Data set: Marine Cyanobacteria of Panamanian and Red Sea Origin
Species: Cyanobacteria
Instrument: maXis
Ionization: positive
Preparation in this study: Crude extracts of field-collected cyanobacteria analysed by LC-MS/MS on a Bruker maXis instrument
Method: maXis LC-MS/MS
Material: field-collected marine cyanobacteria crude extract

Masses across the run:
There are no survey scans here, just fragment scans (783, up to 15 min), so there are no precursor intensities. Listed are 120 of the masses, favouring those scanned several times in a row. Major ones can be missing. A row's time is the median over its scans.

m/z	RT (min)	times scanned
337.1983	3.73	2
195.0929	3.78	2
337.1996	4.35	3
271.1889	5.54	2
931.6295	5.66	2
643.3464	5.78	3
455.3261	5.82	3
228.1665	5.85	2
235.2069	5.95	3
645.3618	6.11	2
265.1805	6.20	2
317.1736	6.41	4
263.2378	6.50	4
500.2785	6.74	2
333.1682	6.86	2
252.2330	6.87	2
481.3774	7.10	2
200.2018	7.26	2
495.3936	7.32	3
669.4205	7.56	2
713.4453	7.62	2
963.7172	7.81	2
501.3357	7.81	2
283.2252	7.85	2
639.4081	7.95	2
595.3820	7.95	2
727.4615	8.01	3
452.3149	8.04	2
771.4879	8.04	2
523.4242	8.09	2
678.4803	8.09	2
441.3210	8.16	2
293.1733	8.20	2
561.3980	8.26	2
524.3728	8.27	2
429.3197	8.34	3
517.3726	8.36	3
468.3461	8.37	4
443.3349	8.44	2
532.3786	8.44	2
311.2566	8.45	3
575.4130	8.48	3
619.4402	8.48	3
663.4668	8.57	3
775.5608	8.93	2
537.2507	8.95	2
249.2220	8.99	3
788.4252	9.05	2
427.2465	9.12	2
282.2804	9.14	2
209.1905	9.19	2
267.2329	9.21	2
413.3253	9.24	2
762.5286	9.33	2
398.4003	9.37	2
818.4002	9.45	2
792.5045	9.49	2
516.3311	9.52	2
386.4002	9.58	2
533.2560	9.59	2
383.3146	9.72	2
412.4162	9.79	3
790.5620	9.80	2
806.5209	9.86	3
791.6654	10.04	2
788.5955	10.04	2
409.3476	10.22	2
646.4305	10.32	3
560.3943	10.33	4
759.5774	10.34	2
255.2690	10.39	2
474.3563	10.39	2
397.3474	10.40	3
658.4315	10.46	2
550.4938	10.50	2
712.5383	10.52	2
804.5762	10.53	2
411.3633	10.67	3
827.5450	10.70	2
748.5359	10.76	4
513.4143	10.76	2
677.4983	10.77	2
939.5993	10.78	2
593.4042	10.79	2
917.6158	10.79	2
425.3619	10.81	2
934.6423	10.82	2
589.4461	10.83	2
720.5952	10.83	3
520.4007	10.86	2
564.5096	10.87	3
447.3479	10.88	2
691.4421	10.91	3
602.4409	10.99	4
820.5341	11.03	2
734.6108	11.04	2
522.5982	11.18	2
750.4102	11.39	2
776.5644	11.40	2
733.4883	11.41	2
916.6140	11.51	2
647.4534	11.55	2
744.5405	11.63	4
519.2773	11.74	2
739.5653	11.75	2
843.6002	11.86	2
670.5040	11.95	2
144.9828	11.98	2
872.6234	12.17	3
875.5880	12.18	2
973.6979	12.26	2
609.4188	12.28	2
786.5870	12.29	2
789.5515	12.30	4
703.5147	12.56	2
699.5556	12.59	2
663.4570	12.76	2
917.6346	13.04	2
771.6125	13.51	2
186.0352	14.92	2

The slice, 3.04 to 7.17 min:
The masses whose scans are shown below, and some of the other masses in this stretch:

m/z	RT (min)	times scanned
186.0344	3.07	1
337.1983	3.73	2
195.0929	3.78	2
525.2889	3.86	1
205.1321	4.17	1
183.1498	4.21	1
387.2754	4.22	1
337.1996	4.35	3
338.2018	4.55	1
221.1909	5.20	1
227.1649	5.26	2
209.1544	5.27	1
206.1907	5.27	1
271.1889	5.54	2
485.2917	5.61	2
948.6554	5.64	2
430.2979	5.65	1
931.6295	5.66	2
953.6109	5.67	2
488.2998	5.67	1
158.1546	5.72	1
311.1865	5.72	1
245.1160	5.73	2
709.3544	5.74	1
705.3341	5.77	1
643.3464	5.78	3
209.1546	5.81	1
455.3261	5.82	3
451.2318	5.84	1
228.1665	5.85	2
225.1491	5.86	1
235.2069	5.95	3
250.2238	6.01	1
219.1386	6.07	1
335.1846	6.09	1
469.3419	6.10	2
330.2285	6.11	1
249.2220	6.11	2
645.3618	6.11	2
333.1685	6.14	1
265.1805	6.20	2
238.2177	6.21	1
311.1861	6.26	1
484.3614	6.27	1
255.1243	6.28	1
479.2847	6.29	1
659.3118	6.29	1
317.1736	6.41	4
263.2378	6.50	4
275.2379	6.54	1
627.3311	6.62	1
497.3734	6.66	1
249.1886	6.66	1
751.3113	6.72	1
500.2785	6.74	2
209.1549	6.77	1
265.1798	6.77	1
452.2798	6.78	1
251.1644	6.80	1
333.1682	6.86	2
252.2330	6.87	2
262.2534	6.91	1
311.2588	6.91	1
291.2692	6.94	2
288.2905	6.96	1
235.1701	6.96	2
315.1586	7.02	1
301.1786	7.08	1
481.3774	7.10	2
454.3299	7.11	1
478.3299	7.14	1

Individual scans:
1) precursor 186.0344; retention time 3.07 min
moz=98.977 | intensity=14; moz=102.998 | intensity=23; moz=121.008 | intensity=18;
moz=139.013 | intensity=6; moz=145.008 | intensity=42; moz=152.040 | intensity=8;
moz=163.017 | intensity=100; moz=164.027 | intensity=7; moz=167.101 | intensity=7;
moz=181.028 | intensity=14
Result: Reads as metal adduct ion.

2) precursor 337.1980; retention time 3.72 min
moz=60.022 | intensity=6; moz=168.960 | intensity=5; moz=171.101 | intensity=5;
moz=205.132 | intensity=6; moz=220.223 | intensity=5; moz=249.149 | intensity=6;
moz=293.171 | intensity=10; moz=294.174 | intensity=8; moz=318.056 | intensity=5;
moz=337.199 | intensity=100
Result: [M+H]+ of C15H24N6O3, probably C1CN(c2nc(N3CCOCC3)nc(N3CCOCC3)n2)CCO1. A better scan would help confirm this.
Chance of each structure for C15H24N6O3 [M+H]+:
  C1CN(c2nc(N3CCOCC3)nc(N3CCOCC3)n2)CCO1 (0.73)
  not listed (0.27)
Fragment ions:
  249.149 C11H17N6O+
  293.171 C13H21N6O2+
  337.199 precursor

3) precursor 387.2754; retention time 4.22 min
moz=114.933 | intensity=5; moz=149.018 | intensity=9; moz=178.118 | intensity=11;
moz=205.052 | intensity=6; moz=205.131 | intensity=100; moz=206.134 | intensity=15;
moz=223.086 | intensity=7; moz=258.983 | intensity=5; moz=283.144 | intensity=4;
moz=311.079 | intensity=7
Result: Ion formula probably C20H36N4NaO2+. A better scan would help confirm this.

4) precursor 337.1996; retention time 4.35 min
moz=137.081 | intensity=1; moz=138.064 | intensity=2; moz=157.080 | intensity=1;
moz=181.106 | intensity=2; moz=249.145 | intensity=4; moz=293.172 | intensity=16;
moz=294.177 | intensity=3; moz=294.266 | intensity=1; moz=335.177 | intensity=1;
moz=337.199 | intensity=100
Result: [M+H]+ of C15H24N6O3, probably C1CN(c2nc(N3CCOCC3)nc(N3CCOCC3)n2)CCO1.
Chance of each structure for C15H24N6O3 [M+H]+:
  C1CN(c2nc(N3CCOCC3)nc(N3CCOCC3)n2)CCO1 (0.72)
  4-(3,5-dimorpholin-4-yl-1,2,4-triazin-6-yl)morpholine, C1CN(c2nnc(N3CCOCC3)c(N3CCOCC3)n2)CCO1 (0.04)
  not listed (0.24)
Fragment ions:
  137.081 C6H9N4+
  249.145 C11H17N6O+
  293.172 C13H21N6O2+
  337.199 precursor

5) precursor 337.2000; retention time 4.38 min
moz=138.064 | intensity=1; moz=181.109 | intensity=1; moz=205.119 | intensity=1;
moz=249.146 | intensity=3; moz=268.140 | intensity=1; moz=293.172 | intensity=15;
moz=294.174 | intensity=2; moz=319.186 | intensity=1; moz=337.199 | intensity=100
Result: [M+H]+ of C15H24N6O3, probably C1CN(c2nc(N3CCOCC3)nc(N3CCOCC3)n2)CCO1.
Chance of each structure for C15H24N6O3 [M+H]+:
  C1CN(c2nc(N3CCOCC3)nc(N3CCOCC3)n2)CCO1 (0.74)
  4-(3,5-dimorpholin-4-yl-1,2,4-triazin-6-yl)morpholine, C1CN(c2nnc(N3CCOCC3)c(N3CCOCC3)n2)CCO1 (0.04)
  not listed (0.22)
Fragment ions:
  181.109 C8H13N4O+
  205.119 C9H13N6+
  249.146 C11H17N6O+
  268.140 C11H18N5O3+
  293.172 C13H21N6O2+
  319.186 C15H23N6O2+
  337.199 precursor

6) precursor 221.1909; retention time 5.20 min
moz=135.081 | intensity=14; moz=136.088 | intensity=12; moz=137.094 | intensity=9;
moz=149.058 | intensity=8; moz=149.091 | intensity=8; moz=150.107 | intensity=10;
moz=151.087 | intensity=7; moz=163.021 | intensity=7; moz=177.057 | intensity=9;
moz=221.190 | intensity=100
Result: Ion formula probably C15H25O+.

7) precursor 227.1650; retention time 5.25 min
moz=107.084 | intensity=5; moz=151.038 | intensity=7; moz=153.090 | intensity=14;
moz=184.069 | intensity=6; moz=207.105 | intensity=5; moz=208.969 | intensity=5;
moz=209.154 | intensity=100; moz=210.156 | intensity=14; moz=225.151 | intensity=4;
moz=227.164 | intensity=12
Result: Likely formula C13H22O3 ([M+H]+, ion C13H23O3+).
Fragment ions:
  107.084 C8H11+
  153.090 C9H13O2+
  209.154 C13H21O2+
  227.164 precursor

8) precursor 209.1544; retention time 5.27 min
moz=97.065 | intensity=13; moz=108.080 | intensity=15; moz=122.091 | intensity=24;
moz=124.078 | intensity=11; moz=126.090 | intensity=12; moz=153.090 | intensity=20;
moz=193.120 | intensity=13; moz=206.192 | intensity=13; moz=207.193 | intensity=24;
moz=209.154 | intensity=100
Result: Ion formula probably C13H21O2+. This ion alone may not settle the call.

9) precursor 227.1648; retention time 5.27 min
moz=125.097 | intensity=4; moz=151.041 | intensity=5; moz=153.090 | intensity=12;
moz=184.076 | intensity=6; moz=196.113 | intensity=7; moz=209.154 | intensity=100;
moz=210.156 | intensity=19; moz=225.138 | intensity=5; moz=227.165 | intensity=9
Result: Likely formula C13H22O3 ([M+H]+, ion C13H23O3+). A better scan would help confirm this.
Fragment ions:
  125.097 C8H13O+
  153.090 C9H13O2+
  209.154 C13H21O2+
  227.165 precursor

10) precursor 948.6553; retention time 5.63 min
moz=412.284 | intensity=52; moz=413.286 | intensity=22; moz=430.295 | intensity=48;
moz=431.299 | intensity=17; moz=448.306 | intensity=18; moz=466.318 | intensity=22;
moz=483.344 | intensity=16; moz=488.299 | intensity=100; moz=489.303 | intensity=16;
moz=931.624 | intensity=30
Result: Ion formula probably C52H90N3O12+. This ion alone may not settle the call.
Fragment ions:
  931.624 C52H87N2O12+

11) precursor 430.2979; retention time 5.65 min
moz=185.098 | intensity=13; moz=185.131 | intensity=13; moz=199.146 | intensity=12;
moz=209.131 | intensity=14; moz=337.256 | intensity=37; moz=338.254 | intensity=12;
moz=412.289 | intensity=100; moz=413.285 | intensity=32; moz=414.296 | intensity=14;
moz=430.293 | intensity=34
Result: [M+H-2H2O]+ of C26H43NO6: glycocholic acid, CC(CCC(=O)NCC(=O)O)C1CCC2C3C(O)CC4CC(O)CCC4(C)C3CC(O)C12C, or an isomer much like it. Class: Steroids and steroid derivatives.
Chance of each structure for C26H43NO6 [M+H-2H2O]+:
  glycocholic acid, CC(CCC(=O)NCC(=O)O)C1CCC2C3C(O)CC4CC(O)CCC4(C)C3CC(O)C12C (0.36)
  CC(CCC(=O)NCC(=O)O)C1CCC2C3(O)CCC4CC(O)CCC4(C)C3CC(O)C12C (0.03)
  not listed (0.61)
Fragment ions:
  185.098 C13H13O+
  185.131 C14H17+
  199.146 C15H19+
  209.131 C16H17+
  337.256 C24H33O+
  412.289 C26H38NO3+
  430.293 precursor

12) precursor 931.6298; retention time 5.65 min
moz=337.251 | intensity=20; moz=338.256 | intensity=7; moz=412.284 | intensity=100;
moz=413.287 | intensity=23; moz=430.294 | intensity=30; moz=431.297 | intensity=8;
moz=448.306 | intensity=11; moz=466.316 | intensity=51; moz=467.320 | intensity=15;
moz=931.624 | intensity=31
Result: Comes out with scan 11, and together they fit one molecule, C26H43NO6, as [M+H-2H2O]+ there and [2M+H]+ here. That would make the ion C52H87N2O12+.
Fragment ions:
  412.284 C26H38NO3+
  430.294 C26H40NO4+
  448.306 C26H42NO5+
  931.624 precursor

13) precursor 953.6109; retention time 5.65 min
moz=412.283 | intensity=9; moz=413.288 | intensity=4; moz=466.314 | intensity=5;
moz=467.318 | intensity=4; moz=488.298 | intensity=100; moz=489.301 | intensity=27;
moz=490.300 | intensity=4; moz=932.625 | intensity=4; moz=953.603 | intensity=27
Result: Comes out with scan 11, and the two masses fit one molecule, C26H43NO6, as [M+H-2H2O]+ there and [2M+Na]+ here. So this ion is probably C52H86N2NaO12+.

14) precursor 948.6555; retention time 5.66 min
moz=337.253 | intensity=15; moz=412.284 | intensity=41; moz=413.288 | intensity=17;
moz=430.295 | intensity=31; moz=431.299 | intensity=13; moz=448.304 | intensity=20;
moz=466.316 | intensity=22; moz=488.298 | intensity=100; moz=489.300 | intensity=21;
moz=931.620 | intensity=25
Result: Comes out with scan 11, and together they fit one molecule, C26H43NO6, as [M+H-2H2O]+ there and [2M+NH4]+ here. That would make the ion C52H90N3O12+.
Fragment ions:
  337.253 C24H33O+
  931.620 C52H87N2O12+

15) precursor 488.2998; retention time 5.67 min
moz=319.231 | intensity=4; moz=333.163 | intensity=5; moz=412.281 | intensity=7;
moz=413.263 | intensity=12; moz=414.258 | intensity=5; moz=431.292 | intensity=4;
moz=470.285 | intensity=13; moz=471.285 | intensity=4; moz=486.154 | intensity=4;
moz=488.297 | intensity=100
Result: Ion formula probably C26H43NNaO6+.
Fragment ions:
  413.263 C24H38NaO4+
  414.258 C23H37NNaO4+
  470.285 C26H41NNaO5+
  488.297 precursor

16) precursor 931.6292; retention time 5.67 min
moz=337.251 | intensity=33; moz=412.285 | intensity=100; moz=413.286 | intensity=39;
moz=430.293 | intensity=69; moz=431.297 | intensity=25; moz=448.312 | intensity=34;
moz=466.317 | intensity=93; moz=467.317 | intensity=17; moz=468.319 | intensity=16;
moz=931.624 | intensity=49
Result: Elutes with scan 11, and the two masses fit one molecule, C26H43NO6, as [M+H-2H2O]+ there and [2M+H]+ here. That would make the ion C52H87N2O12+.
Fragment ions:
  412.285 C26H38NO3+
  430.293 C26H40NO4+
  466.317 C26H44NO6+
  931.624 precursor

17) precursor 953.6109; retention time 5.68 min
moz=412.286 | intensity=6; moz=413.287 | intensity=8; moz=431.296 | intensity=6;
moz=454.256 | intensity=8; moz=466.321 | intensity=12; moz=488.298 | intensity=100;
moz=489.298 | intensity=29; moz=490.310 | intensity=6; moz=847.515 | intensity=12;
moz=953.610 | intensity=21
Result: Appears at about the same time as scan 11, and the two masses fit one molecule, C26H43NO6, as [M+H-2H2O]+ there and [2M+Na]+ here. That would make the ion C52H86N2NaO12+.

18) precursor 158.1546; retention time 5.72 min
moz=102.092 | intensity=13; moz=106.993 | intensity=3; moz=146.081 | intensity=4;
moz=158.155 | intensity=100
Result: Likely formula C9H19NO ([M+H]+, ion C9H20NO+).
Fragment ions:
  102.092 C5H12NO+
  158.155 precursor

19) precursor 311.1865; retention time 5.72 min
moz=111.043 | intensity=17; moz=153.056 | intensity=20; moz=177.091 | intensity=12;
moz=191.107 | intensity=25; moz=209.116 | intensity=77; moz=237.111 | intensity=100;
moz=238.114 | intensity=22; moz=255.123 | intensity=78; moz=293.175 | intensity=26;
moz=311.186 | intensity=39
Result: Ion formula probably C17H27O5+. A better scan would help confirm this.
Fragment ions:
  111.043 C6H7O2+
  153.056 C8H9O3+
  177.091 C11H13O2+
  191.107 C12H15O2+
  209.116 C12H17O3+
  237.111 C13H17O4+
  255.123 C13H19O5+
  293.175 C17H25O4+
  311.186 precursor

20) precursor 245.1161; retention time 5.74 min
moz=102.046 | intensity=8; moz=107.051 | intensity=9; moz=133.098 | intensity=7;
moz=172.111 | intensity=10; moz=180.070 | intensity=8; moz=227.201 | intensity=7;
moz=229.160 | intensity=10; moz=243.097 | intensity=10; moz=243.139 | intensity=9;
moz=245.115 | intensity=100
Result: Ion formula probably C13H18NaO3+. This ion alone may not settle the call.

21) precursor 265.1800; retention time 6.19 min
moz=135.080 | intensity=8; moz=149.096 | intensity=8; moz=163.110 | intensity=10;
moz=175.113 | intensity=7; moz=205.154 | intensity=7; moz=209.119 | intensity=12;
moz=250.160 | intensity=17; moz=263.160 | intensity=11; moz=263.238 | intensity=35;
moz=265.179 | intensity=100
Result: Ion formula probably C16H25O3+.

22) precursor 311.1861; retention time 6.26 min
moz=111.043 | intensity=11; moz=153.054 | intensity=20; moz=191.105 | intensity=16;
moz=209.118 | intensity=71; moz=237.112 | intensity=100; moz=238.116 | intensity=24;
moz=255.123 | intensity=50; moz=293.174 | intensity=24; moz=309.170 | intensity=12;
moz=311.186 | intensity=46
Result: Likely formula C17H26O5 ([M+H]+, ion C17H27O5+).
Fragment ions:
  111.043 C6H7O2+
  153.054 C8H9O3+
  191.105 C12H15O2+
  209.118 C12H17O3+
  237.112 C13H17O4+
  255.123 C13H19O5+
  293.174 C17H25O4+
  311.186 precursor

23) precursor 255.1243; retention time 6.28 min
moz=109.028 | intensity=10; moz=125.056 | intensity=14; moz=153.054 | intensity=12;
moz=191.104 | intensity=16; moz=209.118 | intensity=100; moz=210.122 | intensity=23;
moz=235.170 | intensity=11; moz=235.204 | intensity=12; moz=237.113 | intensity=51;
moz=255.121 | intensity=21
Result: Likely formula C13H18O5 ([M+H]+, ion C13H19O5+). A better scan would help confirm this.
Chance of each structure for C13H18O5 [M+H]+:
  CC(=O)C(CC(=O)O)C1=C(O)CC(C)(C)CC1=O (0.21)
  CC1(C)CC(=O)C(=C(O)CCCC(=O)O)C(=O)C1 (0.17)
  CC1(C)CC2(C)CC(=O)C1C(C(=O)O)C2C(=O)O (0.07)
  not listed (0.55)
Fragment ions:
  109.028 C6H5O2+
  153.054 C8H9O3+
  209.118 C12H17O3+
  237.113 C13H17O4+
  255.121 precursor

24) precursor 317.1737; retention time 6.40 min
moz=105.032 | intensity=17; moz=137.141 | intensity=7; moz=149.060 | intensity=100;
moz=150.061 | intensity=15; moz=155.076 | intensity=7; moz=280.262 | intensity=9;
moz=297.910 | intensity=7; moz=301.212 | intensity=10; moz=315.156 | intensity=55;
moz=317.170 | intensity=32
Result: Ion formula probably C17H26NaO4+.
Fragment ions:
  149.060 C9H9O2+
  317.170 precursor

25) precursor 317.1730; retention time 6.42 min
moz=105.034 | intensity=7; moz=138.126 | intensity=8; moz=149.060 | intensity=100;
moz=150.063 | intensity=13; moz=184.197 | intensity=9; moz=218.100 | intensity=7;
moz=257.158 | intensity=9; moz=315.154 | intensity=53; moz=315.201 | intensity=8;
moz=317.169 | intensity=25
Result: Ion formula probably C17H26NaO4+. This ion alone may not settle the call.
Fragment ions:
  105.034 C7H5O+
  149.060 C9H9O2+
  317.169 precursor

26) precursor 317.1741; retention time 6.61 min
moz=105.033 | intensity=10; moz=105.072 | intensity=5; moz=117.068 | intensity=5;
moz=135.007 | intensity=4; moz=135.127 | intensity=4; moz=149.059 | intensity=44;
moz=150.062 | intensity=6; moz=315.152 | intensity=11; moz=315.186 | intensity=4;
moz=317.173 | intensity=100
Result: Ion formula probably C17H26NaO4+.
Fragment ions:
  105.033 C7H5O+
  105.072 C8H9+
  149.059 C9H9O2+
  317.173 precursor

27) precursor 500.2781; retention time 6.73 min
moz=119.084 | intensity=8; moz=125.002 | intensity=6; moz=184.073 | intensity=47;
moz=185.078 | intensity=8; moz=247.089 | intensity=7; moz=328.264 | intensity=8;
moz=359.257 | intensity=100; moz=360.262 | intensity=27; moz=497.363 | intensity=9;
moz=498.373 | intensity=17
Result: Ion formula probably C25H43NO7P+.
Fragment ions:
  328.264 C22H34NO+
  359.257 C23H35O3+

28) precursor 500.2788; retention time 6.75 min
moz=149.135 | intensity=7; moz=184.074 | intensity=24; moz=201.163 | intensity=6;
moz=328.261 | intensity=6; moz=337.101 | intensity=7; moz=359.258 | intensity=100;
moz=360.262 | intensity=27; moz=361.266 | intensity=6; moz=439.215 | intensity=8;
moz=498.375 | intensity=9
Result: Ion formula probably C25H43NO7P+.
Fragment ions:
  201.163 C15H21+
  359.258 C23H35O3+

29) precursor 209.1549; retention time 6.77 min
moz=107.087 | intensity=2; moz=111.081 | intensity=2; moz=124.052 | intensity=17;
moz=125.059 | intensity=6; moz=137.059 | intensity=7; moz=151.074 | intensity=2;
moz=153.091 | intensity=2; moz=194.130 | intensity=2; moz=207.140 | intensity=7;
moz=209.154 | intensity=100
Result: Likely formula C13H20O2 ([M+H]+, ion C13H21O2+).
Fragment ions:
  107.087 C8H11+
  111.081 C7H11O+
  125.059 C7H9O2+
  137.059 C8H9O2+
  151.074 C9H11O2+
  153.091 C9H13O2+
  209.154 precursor

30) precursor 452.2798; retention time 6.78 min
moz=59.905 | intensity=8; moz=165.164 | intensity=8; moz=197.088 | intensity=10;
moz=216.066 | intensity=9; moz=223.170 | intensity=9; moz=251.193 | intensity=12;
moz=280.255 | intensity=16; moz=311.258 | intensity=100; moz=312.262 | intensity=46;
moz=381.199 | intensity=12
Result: Ion formula probably C21H43NO7P+.
Fragment ions:
  165.164 C12H21+
  223.170 C14H23O2+
  311.258 C19H35O3+

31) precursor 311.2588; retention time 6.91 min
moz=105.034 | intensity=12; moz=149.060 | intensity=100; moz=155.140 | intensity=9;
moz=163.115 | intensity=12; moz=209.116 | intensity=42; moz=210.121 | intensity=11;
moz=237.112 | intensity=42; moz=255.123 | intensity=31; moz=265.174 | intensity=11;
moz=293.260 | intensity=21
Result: Ion formula probably C19H35O3+. This ion alone may not settle the call. Much of the strong signal is not assigned to this ion.

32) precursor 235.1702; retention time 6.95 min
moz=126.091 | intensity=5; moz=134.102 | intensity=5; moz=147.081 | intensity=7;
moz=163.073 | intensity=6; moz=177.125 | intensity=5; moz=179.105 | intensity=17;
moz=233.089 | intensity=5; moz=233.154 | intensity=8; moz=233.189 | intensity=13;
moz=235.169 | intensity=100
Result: Ion formula probably C15H23O2+. A better scan would help confirm this.

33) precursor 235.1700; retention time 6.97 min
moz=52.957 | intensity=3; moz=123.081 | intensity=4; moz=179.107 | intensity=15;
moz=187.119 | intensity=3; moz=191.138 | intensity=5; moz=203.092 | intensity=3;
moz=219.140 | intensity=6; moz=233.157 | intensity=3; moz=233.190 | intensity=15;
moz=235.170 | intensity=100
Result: Ion formula probably C15H23O2+.

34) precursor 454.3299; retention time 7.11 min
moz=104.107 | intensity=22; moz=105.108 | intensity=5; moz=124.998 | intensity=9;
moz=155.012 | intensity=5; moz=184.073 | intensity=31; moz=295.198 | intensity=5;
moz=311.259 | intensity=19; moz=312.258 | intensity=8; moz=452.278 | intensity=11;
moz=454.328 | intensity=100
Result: Ion formula probably C22H49NO6P+.
Fragment ions:
  104.107 C5H14NO+
  124.998 C2H6O4P+
  311.259 C19H35O3+
  454.328 precursor

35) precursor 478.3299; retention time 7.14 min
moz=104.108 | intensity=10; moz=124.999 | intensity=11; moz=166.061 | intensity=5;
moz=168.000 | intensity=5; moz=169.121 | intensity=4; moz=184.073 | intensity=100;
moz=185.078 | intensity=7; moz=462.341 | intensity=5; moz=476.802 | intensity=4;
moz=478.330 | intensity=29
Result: Composition C24H49NO6P+; not identified further.
Fragment ions:
  104.108 C5H14NO+
  124.999 C2H6O4P+
  169.121 C10H17O2+
  478.330 precursor

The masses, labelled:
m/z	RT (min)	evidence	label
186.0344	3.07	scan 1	probably a metal adduct ion
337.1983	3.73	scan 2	likely C1CN(c2nc(N3CCOCC3)nc(N3CCOCC3)n2)CCO1, C15H24N6O3 [M+H]+, usually a lab contaminant
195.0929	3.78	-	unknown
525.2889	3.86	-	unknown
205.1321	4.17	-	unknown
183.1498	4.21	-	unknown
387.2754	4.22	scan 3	tentatively C20H36N4NaO2+
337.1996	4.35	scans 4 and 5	likely C1CN(c2nc(N3CCOCC3)nc(N3CCOCC3)n2)CCO1, C15H24N6O3 [M+H]+, usually a lab contaminant
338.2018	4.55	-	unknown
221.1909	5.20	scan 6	tentatively C15H25O+
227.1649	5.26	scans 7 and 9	probably C13H22O3 [M+H]+
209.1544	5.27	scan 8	tentatively C13H21O2+
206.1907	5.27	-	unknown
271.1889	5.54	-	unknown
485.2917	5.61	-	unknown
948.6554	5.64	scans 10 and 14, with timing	probably [2M+NH4]+ of the molecule that gives 430.2979 (glycocholic acid or an isomer)
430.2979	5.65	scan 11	glycocholic acid or an isomer, C26H43NO6 [M+H-2H2O]+
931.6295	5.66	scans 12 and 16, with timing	probably [2M+H]+ of the molecule that gives 430.2979 (glycocholic acid or an isomer)
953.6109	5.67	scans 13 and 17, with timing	probably [2M+Na]+ of the molecule that gives 430.2979 (glycocholic acid or an isomer)
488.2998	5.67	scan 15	tentatively C26H43NNaO6+
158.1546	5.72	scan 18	probably C9H19NO [M+H]+
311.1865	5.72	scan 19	tentatively C17H27O5+
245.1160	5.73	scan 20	tentatively C13H18NaO3+
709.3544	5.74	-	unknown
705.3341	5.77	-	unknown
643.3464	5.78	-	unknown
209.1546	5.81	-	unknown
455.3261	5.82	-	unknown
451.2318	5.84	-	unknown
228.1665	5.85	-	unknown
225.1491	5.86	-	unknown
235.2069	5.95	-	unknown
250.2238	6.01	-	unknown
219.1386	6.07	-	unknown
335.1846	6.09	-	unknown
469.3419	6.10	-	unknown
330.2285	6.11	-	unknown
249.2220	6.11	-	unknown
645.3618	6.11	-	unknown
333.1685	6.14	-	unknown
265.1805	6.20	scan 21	tentatively C16H25O3+
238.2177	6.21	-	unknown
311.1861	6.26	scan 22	probably C17H26O5 [M+H]+
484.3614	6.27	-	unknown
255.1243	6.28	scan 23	probably C13H18O5 [M+H]+
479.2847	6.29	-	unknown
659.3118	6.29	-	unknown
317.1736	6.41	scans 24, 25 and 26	tentatively C17H26NaO4+
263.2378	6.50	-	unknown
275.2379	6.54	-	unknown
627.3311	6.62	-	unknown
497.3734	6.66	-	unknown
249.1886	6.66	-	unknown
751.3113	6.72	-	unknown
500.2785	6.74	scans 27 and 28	tentatively C25H43NO7P+
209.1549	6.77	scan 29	probably C13H20O2 [M+H]+
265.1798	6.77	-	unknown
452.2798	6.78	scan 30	tentatively C21H43NO7P+
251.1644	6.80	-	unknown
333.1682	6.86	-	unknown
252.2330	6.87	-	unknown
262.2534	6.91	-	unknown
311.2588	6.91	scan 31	tentatively C19H35O3+ (the spectrum may be mixed)
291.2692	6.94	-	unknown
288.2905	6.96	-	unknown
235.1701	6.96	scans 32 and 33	tentatively C15H23O2+
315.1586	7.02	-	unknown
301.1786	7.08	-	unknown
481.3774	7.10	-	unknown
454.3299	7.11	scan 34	tentatively C22H49NO6P+
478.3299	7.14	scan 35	C24H49NO6P+

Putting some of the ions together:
- At 5.65 min, 4 masses probably come from one molecule, glycocholic acid or an isomer (C26H43NO6): 430.2979 [M+H-2H2O]+, 931.6295 [2M+H]+, 953.6109 [2M+Na]+ and 948.6554 [2M+NH4]+.